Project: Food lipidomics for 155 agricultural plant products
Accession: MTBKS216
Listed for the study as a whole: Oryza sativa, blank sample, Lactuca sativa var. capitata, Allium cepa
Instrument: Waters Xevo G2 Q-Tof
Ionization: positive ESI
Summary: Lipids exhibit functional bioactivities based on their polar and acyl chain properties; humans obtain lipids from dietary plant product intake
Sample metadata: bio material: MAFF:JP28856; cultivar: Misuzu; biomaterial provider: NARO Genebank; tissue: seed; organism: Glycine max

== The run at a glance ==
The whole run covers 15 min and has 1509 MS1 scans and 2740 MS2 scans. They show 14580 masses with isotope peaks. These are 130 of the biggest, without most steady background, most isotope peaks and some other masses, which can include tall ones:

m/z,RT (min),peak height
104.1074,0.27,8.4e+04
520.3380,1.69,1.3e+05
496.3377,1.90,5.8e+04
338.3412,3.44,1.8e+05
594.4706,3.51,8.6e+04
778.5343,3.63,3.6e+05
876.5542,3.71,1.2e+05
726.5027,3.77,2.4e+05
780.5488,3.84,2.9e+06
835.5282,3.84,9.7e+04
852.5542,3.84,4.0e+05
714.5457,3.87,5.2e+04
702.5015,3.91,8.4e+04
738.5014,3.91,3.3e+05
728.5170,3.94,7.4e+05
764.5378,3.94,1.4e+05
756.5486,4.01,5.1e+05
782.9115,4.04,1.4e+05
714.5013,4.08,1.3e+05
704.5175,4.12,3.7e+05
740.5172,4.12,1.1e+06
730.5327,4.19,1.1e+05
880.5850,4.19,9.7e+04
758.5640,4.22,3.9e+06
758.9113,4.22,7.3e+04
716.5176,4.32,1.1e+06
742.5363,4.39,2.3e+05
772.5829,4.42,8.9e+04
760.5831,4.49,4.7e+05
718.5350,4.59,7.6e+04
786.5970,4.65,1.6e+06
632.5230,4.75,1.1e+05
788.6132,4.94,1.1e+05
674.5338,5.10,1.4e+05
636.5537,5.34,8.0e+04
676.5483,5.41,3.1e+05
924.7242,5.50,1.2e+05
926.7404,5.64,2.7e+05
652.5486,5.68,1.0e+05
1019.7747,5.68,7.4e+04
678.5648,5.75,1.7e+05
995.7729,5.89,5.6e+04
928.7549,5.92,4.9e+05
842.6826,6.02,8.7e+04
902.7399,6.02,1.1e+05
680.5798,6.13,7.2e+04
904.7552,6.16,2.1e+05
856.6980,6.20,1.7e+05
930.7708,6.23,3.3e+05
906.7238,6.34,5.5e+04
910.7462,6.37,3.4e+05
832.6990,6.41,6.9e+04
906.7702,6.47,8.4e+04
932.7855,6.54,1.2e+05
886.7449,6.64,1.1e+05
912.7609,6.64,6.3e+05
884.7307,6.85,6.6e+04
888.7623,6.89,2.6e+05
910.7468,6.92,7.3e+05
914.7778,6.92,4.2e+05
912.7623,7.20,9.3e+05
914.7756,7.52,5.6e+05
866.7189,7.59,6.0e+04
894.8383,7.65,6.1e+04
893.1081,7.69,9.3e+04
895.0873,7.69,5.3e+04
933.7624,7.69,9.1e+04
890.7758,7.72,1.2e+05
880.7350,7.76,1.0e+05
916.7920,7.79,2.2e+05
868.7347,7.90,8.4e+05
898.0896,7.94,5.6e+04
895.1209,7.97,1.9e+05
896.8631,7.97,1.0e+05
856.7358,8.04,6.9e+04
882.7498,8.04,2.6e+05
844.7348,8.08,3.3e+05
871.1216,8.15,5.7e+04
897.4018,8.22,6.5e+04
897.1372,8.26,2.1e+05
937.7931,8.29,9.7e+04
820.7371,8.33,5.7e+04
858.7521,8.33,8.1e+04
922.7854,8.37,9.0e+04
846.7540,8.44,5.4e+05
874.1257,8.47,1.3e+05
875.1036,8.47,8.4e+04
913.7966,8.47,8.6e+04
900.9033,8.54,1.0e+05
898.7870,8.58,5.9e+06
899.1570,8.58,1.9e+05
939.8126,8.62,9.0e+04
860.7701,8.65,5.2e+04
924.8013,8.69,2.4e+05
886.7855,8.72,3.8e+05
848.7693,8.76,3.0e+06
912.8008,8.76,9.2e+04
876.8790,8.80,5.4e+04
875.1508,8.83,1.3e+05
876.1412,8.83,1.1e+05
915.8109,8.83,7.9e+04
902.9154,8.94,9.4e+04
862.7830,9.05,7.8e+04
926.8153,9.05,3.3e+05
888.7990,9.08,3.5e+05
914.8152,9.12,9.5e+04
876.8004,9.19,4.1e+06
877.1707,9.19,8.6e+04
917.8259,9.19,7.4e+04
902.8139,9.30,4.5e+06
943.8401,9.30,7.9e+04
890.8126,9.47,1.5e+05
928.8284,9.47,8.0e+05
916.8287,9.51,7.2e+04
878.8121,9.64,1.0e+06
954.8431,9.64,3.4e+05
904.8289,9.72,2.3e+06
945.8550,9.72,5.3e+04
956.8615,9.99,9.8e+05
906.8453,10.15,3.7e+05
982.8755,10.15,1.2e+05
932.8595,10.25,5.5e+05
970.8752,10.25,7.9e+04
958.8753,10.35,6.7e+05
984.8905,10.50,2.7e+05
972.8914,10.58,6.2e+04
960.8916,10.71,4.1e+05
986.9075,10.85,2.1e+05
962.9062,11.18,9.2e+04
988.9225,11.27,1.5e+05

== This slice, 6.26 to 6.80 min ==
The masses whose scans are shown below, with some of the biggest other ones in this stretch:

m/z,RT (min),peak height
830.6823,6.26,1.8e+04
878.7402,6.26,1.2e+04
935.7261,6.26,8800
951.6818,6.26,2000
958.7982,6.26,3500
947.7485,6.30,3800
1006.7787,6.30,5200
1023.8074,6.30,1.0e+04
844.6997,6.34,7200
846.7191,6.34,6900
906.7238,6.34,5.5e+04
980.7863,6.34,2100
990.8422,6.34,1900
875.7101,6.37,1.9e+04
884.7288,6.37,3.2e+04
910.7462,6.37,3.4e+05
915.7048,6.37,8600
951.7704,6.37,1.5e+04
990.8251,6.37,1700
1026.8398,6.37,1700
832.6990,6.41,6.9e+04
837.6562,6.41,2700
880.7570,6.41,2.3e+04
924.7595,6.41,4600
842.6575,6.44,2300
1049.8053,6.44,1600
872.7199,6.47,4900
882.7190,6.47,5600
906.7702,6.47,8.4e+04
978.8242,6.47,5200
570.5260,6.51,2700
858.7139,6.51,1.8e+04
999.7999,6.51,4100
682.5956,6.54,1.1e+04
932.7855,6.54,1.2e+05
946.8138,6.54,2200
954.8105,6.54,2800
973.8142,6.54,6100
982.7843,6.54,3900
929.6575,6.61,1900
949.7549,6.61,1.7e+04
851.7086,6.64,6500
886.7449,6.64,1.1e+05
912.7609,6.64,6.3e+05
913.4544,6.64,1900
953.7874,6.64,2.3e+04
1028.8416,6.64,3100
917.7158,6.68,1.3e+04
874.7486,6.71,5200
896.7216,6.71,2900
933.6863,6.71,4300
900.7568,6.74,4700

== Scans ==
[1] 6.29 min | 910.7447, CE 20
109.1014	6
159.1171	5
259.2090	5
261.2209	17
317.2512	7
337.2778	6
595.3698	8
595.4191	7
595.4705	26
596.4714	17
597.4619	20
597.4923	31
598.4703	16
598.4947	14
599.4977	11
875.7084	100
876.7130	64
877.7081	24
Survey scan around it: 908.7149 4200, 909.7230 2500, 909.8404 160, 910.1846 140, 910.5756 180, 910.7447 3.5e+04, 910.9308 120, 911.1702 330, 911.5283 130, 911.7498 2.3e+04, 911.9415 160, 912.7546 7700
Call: Composition C57H100NO7+; not identified further. Confidence 0.99. Likely class: Glycerolipids.
Fragment ions: 876.7130: C56H94NO6+; 875.7084: C57H95O6+ loss of H2O + NH3; 598.4703: C34H64NO7+; 597.4923: C39H65O4+; 596.4714: C38H62NO4+; 595.4705: C39H63O4+; 261.2209: C18H29O+; 159.1171: C12H15+; 109.1014: C8H13+

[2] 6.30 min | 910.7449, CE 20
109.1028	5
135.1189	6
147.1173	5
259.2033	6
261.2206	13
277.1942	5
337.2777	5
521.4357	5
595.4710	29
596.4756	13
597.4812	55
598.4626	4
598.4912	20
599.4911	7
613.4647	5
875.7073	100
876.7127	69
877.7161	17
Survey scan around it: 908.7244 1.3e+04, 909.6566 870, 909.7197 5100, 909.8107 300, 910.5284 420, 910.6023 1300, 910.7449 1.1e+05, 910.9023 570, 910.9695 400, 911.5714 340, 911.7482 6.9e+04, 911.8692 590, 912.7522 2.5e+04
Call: Composition C57H100NO7+; not identified further. Confidence 0.99. Likely class: Glycerolipids.
Fragment ions: 876.7127: C56H94NO6+; 875.7073: C57H95O6+ loss of H2O + NH3; 599.4911: C35H67O7+; 595.4710: C39H63O4+; 521.4357: C36H57O2+; 277.1942: C21H25+; 261.2206: C18H29O+; 147.1173: C11H15+

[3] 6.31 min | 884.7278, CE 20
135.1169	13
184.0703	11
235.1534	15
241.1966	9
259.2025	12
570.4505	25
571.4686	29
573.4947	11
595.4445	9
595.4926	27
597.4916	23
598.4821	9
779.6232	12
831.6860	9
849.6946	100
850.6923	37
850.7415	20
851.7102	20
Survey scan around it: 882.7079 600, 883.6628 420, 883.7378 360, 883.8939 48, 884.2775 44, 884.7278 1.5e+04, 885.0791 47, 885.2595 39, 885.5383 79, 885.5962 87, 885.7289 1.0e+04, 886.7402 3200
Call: Best ion formula, uncertain: C55H98NO7+. Confidence 0.52.
Fragment ions: 850.6923: C54H92NO6+; 849.6946: C55H93O6+ loss of H2O + NH3; 831.6860: C55H91O5+ loss of 2 H2O + NH3; 598.4821: C38H64NO4+; 597.4916: C39H65O4+; 595.4926: C36H67O6+; 570.4505: C36H60NO4+; 241.1966: C18H25+; 235.1534: C11H23O5+; 135.1169: C10H15+

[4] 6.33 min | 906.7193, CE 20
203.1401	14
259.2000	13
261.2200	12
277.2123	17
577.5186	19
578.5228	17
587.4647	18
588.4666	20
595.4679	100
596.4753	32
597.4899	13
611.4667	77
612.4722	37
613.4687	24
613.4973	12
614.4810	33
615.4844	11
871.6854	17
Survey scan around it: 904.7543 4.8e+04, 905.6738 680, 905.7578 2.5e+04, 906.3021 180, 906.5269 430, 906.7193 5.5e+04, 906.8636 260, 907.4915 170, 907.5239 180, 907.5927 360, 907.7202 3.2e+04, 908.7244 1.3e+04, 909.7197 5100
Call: Best ion formula, uncertain: C57H96NO7+. Confidence 0.77.
Fragment ions: 871.6854: C57H91O6+ loss of H2O + NH3; 614.4810: C38H64NO5+; 613.4973: C43H65O2+; 611.4667: C39H63O5+; 597.4899: C39H65O4+; 588.4666: C36H62NO5+; 587.4647: C37H63O5+; 577.5186: C37H69O4+; 261.2200: C18H29O+

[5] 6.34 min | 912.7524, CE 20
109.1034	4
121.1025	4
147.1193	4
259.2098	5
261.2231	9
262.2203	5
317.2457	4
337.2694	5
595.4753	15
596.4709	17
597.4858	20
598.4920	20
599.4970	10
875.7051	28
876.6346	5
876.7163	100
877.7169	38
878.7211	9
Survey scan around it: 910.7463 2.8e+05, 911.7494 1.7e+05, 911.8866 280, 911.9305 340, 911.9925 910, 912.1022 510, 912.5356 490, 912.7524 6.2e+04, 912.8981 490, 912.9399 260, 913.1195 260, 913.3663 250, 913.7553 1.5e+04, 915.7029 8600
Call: Composition C57H100NO7+; not identified further. Confidence 0.92. Likely class: Glycerolipids. What was isolated is the M+2 isotope of that ion.

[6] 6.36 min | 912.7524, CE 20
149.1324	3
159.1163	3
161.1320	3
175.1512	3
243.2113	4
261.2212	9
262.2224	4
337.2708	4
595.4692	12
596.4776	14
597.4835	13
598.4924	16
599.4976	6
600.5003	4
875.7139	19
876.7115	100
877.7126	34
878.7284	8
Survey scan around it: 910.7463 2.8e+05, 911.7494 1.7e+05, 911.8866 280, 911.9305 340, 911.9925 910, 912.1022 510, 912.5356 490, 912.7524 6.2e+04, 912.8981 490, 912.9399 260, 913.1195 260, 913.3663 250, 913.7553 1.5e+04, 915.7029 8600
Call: Composition C57H100NO7+; not identified further. Confidence 0.92. Likely class: Glycerolipids. What was isolated is the M+2 isotope of that ion.

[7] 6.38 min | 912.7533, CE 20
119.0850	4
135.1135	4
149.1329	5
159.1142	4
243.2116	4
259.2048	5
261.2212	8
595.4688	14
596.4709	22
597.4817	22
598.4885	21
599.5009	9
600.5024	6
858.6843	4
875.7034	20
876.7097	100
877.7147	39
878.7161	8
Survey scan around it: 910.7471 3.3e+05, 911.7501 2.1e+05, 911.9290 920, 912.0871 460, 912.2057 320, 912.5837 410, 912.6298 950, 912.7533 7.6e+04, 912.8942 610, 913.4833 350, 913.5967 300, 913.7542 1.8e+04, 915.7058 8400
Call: Composition C57H100NO7+; not identified further. Confidence 0.92. Likely class: Glycerolipids. What was isolated is the M+2 isotope of that ion.

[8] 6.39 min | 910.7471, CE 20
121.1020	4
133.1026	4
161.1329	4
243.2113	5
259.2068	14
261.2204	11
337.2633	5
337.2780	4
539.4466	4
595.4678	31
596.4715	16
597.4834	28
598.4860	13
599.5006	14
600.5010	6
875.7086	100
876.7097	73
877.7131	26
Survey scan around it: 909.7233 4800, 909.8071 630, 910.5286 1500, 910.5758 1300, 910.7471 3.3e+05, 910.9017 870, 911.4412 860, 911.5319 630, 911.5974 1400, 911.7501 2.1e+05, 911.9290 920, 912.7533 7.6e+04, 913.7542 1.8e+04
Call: Composition C57H100NO7+; not identified further. Confidence 0.99. Likely class: Glycerolipids.
Fragment ions: 876.7097: C56H94NO6+; 875.7086: C57H95O6+ loss of H2O + NH3; 599.5006: C39H67O4+; 596.4715: C38H62NO4+; 261.2204: C18H29O+; 259.2068: C18H27O+; 243.2113: C18H27+

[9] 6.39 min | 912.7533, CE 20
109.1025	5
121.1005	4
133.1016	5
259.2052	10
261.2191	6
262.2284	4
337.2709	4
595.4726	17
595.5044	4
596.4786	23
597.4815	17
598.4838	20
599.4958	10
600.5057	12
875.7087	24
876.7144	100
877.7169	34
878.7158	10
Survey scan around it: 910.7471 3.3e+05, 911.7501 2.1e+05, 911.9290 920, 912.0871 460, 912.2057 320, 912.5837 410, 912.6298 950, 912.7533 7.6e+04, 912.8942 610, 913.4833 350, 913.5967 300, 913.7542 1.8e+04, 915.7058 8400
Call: Composition C57H100NO7+; not identified further. Confidence 0.92. Likely class: Glycerolipids. What was isolated is the M+2 isotope of that ion.

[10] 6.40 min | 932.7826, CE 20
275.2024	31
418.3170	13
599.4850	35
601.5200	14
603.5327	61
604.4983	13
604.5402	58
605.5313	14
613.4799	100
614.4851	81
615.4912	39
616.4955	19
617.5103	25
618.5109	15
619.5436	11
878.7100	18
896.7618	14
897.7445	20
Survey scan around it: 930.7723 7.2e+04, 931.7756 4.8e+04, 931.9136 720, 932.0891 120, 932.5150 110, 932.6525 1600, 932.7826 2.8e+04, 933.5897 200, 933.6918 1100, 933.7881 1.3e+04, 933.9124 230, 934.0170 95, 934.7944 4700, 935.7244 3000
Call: Best ion formula, uncertain: C57H104NO8+. Confidence 0.88. Likely class: Glycerolipids. What was isolated is the M+2 isotope of that ion.

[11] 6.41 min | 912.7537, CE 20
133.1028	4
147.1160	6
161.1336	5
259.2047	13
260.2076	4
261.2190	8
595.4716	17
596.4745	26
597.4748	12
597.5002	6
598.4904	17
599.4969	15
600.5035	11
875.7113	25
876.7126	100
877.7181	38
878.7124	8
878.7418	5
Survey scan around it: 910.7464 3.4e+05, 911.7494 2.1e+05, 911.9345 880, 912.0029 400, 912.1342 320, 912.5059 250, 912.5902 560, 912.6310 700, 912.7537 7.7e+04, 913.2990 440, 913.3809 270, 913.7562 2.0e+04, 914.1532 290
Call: Composition C57H100NO7+; not identified further. Confidence 0.92. Likely class: Glycerolipids. What was isolated is the M+2 isotope of that ion.

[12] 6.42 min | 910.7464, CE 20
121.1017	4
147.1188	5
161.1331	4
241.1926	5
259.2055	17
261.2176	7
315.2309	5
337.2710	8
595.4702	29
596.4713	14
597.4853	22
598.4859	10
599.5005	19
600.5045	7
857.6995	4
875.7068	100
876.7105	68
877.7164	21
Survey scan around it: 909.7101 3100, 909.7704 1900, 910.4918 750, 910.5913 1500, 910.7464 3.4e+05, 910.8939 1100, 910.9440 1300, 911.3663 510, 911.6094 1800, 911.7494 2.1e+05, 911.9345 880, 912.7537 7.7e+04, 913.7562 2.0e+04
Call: Composition C57H100NO7+; not identified further. Confidence 0.99. Likely class: Glycerolipids.
Fragment ions: 876.7105: C56H94NO6+; 857.6995: C57H93O5+ loss of 2 H2O + NH3; 599.5005: C39H67O4+; 597.4853: C39H65O4+; 595.4702: C39H63O4+; 315.2309: C21H31O2+; 259.2055: C18H27O+; 161.1331: C12H17+

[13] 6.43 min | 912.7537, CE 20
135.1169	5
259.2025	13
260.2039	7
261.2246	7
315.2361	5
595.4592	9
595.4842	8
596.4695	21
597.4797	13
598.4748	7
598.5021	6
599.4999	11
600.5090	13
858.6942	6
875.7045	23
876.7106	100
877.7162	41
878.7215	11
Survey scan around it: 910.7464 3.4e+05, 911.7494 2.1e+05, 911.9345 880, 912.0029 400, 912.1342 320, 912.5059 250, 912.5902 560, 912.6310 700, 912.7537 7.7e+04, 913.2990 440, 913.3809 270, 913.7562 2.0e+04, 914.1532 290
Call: Composition C57H100NO7+; not identified further. Confidence 0.91. Likely class: Glycerolipids. What was isolated is the M+2 isotope of that ion.

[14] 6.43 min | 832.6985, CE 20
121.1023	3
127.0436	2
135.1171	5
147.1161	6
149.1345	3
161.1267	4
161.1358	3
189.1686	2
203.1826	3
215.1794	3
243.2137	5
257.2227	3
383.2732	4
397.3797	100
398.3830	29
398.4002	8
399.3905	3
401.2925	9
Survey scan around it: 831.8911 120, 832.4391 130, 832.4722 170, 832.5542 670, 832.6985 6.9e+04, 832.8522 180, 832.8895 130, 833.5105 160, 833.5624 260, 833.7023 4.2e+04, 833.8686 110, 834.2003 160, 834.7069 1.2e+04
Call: Composition C51H94NO7+; not identified further. This scan alone may not settle the call.

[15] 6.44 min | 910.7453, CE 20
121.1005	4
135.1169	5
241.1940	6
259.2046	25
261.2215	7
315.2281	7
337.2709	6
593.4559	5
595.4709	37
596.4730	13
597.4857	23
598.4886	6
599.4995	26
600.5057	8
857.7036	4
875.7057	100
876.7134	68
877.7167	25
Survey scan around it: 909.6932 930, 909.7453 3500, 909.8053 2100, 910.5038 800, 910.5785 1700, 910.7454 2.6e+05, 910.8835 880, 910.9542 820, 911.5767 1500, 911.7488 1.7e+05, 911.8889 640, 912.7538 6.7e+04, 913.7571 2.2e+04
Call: Best ion formula, uncertain: C57H100NO7+. Confidence 0.78. Likely class: Glycerolipids.
Fragment ions: 876.7134: C56H94NO6+; 857.7036: C57H93O5+ loss of 2 H2O + NH3; 597.4857: C39H65O4+; 595.4709: C39H63O4+; 593.4559: C39H61O4+; 261.2215: C18H29O+; 259.2046: C18H27O+; 241.1940: C18H25+; 135.1169: C10H15+; 121.1005: C9H13+

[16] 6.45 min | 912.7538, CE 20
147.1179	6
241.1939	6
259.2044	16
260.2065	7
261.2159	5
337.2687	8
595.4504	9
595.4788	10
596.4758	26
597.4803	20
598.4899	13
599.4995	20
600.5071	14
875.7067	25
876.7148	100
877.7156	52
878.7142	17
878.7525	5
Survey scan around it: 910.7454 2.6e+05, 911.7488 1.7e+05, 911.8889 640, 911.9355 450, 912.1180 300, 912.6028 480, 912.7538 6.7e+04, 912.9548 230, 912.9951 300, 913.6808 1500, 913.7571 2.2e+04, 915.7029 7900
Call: Composition C57H100NO7+; not identified further. Confidence 0.91. Likely class: Glycerolipids. What was isolated is the M+2 isotope of that ion.

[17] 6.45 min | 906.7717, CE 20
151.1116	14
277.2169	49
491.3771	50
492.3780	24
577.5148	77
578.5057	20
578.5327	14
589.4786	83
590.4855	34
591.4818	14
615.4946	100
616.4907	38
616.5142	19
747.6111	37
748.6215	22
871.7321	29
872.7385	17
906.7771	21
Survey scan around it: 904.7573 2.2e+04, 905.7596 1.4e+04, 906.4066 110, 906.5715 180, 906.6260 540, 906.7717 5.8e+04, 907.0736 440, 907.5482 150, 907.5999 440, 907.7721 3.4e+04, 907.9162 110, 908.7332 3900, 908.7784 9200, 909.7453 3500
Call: Composition C55H104NO8+; not identified further.

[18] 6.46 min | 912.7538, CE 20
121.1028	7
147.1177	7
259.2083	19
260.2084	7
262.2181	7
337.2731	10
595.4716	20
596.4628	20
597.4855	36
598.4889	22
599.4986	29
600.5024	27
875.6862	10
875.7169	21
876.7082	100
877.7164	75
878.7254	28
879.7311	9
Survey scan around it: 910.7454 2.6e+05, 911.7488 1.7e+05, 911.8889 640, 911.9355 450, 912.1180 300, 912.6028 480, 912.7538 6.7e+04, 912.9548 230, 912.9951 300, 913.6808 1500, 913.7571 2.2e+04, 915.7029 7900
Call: Composition C57H100NO7+; not identified further. Confidence 0.91. Likely class: Glycerolipids. What was isolated is the M+2 isotope of that ion.

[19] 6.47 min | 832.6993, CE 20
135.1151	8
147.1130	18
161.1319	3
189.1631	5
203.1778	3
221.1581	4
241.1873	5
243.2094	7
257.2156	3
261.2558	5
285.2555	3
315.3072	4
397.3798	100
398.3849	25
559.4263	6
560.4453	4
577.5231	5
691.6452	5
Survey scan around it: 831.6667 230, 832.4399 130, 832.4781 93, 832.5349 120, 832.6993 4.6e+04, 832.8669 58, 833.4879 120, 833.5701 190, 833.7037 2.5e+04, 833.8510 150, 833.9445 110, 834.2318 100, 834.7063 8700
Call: Composition C51H94NO7+; not identified further. This scan alone may not settle the call.

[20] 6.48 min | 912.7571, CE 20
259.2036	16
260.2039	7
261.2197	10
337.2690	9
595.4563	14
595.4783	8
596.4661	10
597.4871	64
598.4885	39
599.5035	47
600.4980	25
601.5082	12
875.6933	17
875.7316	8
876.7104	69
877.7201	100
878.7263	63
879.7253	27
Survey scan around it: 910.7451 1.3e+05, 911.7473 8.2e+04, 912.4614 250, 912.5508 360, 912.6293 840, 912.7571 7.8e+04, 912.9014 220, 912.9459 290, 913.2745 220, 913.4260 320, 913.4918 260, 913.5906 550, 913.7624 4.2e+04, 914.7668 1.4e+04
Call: Best ion formula, uncertain: C57H102NO7+. This scan alone may not settle the call. Confidence 0.87.
Fragment ions: 878.7263: C56H96NO6+; 600.4980: C38H66NO4+; 599.5035: C39H67O4+; 598.4885: C38H64NO4+; 597.4871: C39H65O4+; 596.4661: C38H62NO4+; 595.4563: C35H63O7+

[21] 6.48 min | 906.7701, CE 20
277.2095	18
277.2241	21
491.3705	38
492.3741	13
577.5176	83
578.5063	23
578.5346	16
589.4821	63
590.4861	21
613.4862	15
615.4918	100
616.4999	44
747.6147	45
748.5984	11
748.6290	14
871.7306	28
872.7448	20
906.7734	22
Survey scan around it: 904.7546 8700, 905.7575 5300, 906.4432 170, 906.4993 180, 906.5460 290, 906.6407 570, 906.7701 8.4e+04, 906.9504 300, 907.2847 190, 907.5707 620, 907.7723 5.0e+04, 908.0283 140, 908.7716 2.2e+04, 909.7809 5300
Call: Composition C55H104NO8+; not identified further.

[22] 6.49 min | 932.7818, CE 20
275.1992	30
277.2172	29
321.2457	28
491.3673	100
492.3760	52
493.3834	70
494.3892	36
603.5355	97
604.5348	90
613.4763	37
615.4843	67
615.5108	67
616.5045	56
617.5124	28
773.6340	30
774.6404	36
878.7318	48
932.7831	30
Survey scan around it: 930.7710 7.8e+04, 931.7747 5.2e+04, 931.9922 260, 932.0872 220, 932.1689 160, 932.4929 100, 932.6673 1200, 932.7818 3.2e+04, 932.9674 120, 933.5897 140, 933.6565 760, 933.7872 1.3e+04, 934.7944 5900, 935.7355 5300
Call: Best ion formula, uncertain: C57H106NO8+. This scan alone may not settle the call. Confidence 0.89.
Fragment ions: 932.7831: C57H106NO8+ (precursor); 773.6340: C48H85O7+; 617.5124: C39H69O5+; 615.4843: C35H67O8+; 604.5348: C38H70NO4+; 603.5355: C39H71O4+; 493.3834: C37H49+; 491.3673: C37H47+; 277.2172: C18H29O2+; 275.1992: C18H27O2+

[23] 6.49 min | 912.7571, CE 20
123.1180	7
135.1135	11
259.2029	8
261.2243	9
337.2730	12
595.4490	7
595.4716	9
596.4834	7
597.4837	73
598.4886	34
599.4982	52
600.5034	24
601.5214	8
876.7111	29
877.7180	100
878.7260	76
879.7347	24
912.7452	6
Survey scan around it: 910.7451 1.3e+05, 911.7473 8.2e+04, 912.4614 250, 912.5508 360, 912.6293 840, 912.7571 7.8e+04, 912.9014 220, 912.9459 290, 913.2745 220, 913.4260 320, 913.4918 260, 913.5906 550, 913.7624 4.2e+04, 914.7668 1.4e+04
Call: Composition C57H102NO7+; not identified further.

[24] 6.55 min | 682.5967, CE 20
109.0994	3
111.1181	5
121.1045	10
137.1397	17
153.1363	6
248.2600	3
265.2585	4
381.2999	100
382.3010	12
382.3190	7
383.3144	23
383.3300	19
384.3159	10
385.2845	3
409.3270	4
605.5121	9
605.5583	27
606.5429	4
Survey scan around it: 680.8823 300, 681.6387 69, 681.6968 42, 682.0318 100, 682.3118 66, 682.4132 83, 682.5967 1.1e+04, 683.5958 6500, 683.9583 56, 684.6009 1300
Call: Likely formula C41H76O6 ([M+NH4]+, ion C41H80NO6+). Confidence 0.91. Likely class: Glycerolipids.
Fragment ions: 606.5429: C38H72NO4+ loss of C3H8O2; 605.5121: C38H69O5+; 383.3144: C23H43O4+; 381.2999: C23H41O4+; 111.1181: C8H15+

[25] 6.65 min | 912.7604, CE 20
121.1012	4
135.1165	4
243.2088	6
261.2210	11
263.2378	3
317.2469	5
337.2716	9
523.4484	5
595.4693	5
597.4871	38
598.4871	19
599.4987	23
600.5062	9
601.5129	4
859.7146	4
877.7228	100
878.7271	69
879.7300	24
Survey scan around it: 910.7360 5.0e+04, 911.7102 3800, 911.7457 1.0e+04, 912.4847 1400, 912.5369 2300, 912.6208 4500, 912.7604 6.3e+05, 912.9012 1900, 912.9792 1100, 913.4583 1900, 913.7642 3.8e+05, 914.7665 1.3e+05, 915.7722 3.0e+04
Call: Composition C57H102NO7+; not identified further. Confidence 0.99. Likely class: Glycerolipids.
Fragment ions: 878.7271: C56H96NO6+; 877.7228: C57H97O6+ loss of H2O + NH3; 598.4871: C38H64NO4+; 597.4871: C39H65O4+; 595.4693: C39H63O4+; 523.4484: C36H59O2+; 317.2469: C21H33O2+; 261.2210: C18H29O+

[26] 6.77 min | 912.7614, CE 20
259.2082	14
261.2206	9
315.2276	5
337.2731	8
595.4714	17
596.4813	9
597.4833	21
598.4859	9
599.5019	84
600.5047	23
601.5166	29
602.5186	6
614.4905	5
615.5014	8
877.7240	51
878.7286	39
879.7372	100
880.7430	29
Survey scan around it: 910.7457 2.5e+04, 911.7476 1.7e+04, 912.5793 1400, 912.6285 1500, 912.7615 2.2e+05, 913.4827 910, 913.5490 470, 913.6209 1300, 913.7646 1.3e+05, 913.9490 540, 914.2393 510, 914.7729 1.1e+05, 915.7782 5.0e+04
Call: Composition C57H102NO7+; not identified further. Confidence 0.99. Likely class: Glycerolipids.
Fragment ions: 878.7286: C56H96NO6+; 877.7240: C57H97O6+ loss of H2O + NH3; 615.5014: C39H67O5+; 601.5166: C39H69O4+; 599.5019: C39H67O4+; 595.4714: C39H63O4+; 337.2731: C21H37O3+; 261.2206: C18H29O+; 259.2082: C18H27O+

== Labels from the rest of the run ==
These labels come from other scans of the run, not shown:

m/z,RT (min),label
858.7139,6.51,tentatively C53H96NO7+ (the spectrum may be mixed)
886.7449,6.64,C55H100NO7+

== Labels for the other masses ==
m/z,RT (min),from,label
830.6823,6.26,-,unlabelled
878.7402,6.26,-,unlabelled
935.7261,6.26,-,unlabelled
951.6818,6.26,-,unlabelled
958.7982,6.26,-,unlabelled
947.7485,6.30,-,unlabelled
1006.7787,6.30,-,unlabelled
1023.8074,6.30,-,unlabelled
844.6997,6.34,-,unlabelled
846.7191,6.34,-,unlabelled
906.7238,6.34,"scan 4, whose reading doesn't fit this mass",unlabelled
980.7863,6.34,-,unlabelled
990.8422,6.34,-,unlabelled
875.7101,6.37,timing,probably [M+H-H2O]+ of the molecule that gives 910.7462 (C57H96O7)
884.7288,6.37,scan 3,tentatively C55H98NO7+
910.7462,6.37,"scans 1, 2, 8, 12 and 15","C57H100NO7+, which with 915.7048 and 875.7101 fits [M+NH4]+ of C57H96O7"
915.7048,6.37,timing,probably [M+Na]+ of the molecule that gives 910.7462 (C57H96O7)
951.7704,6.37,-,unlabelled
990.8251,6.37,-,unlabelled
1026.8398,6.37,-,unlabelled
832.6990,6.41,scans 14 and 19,probably C51H94NO7+
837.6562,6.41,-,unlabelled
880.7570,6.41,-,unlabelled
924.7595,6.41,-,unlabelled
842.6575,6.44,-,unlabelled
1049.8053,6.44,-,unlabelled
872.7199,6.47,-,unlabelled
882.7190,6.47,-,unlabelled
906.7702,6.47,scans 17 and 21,probably C55H104NO8+
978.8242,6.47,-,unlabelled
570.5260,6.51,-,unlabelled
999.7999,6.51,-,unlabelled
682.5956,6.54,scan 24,probably C41H76O6 [M+NH4]+
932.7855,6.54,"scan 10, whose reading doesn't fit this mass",unlabelled
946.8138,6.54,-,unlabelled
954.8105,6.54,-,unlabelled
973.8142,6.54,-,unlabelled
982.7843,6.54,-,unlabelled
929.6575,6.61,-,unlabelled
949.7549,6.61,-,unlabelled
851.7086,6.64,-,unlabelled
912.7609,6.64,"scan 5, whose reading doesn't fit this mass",unlabelled
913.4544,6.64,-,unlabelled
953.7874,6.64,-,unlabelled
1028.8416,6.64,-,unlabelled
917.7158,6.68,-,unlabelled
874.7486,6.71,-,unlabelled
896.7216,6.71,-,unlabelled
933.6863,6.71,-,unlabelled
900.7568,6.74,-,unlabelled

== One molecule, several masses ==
- At 6.37 min, 3 masses probably come from one molecule, C57H96O7: 910.7462 [M+NH4]+, 915.7048 [M+Na]+ and 875.7101 [M+H-H2O]+.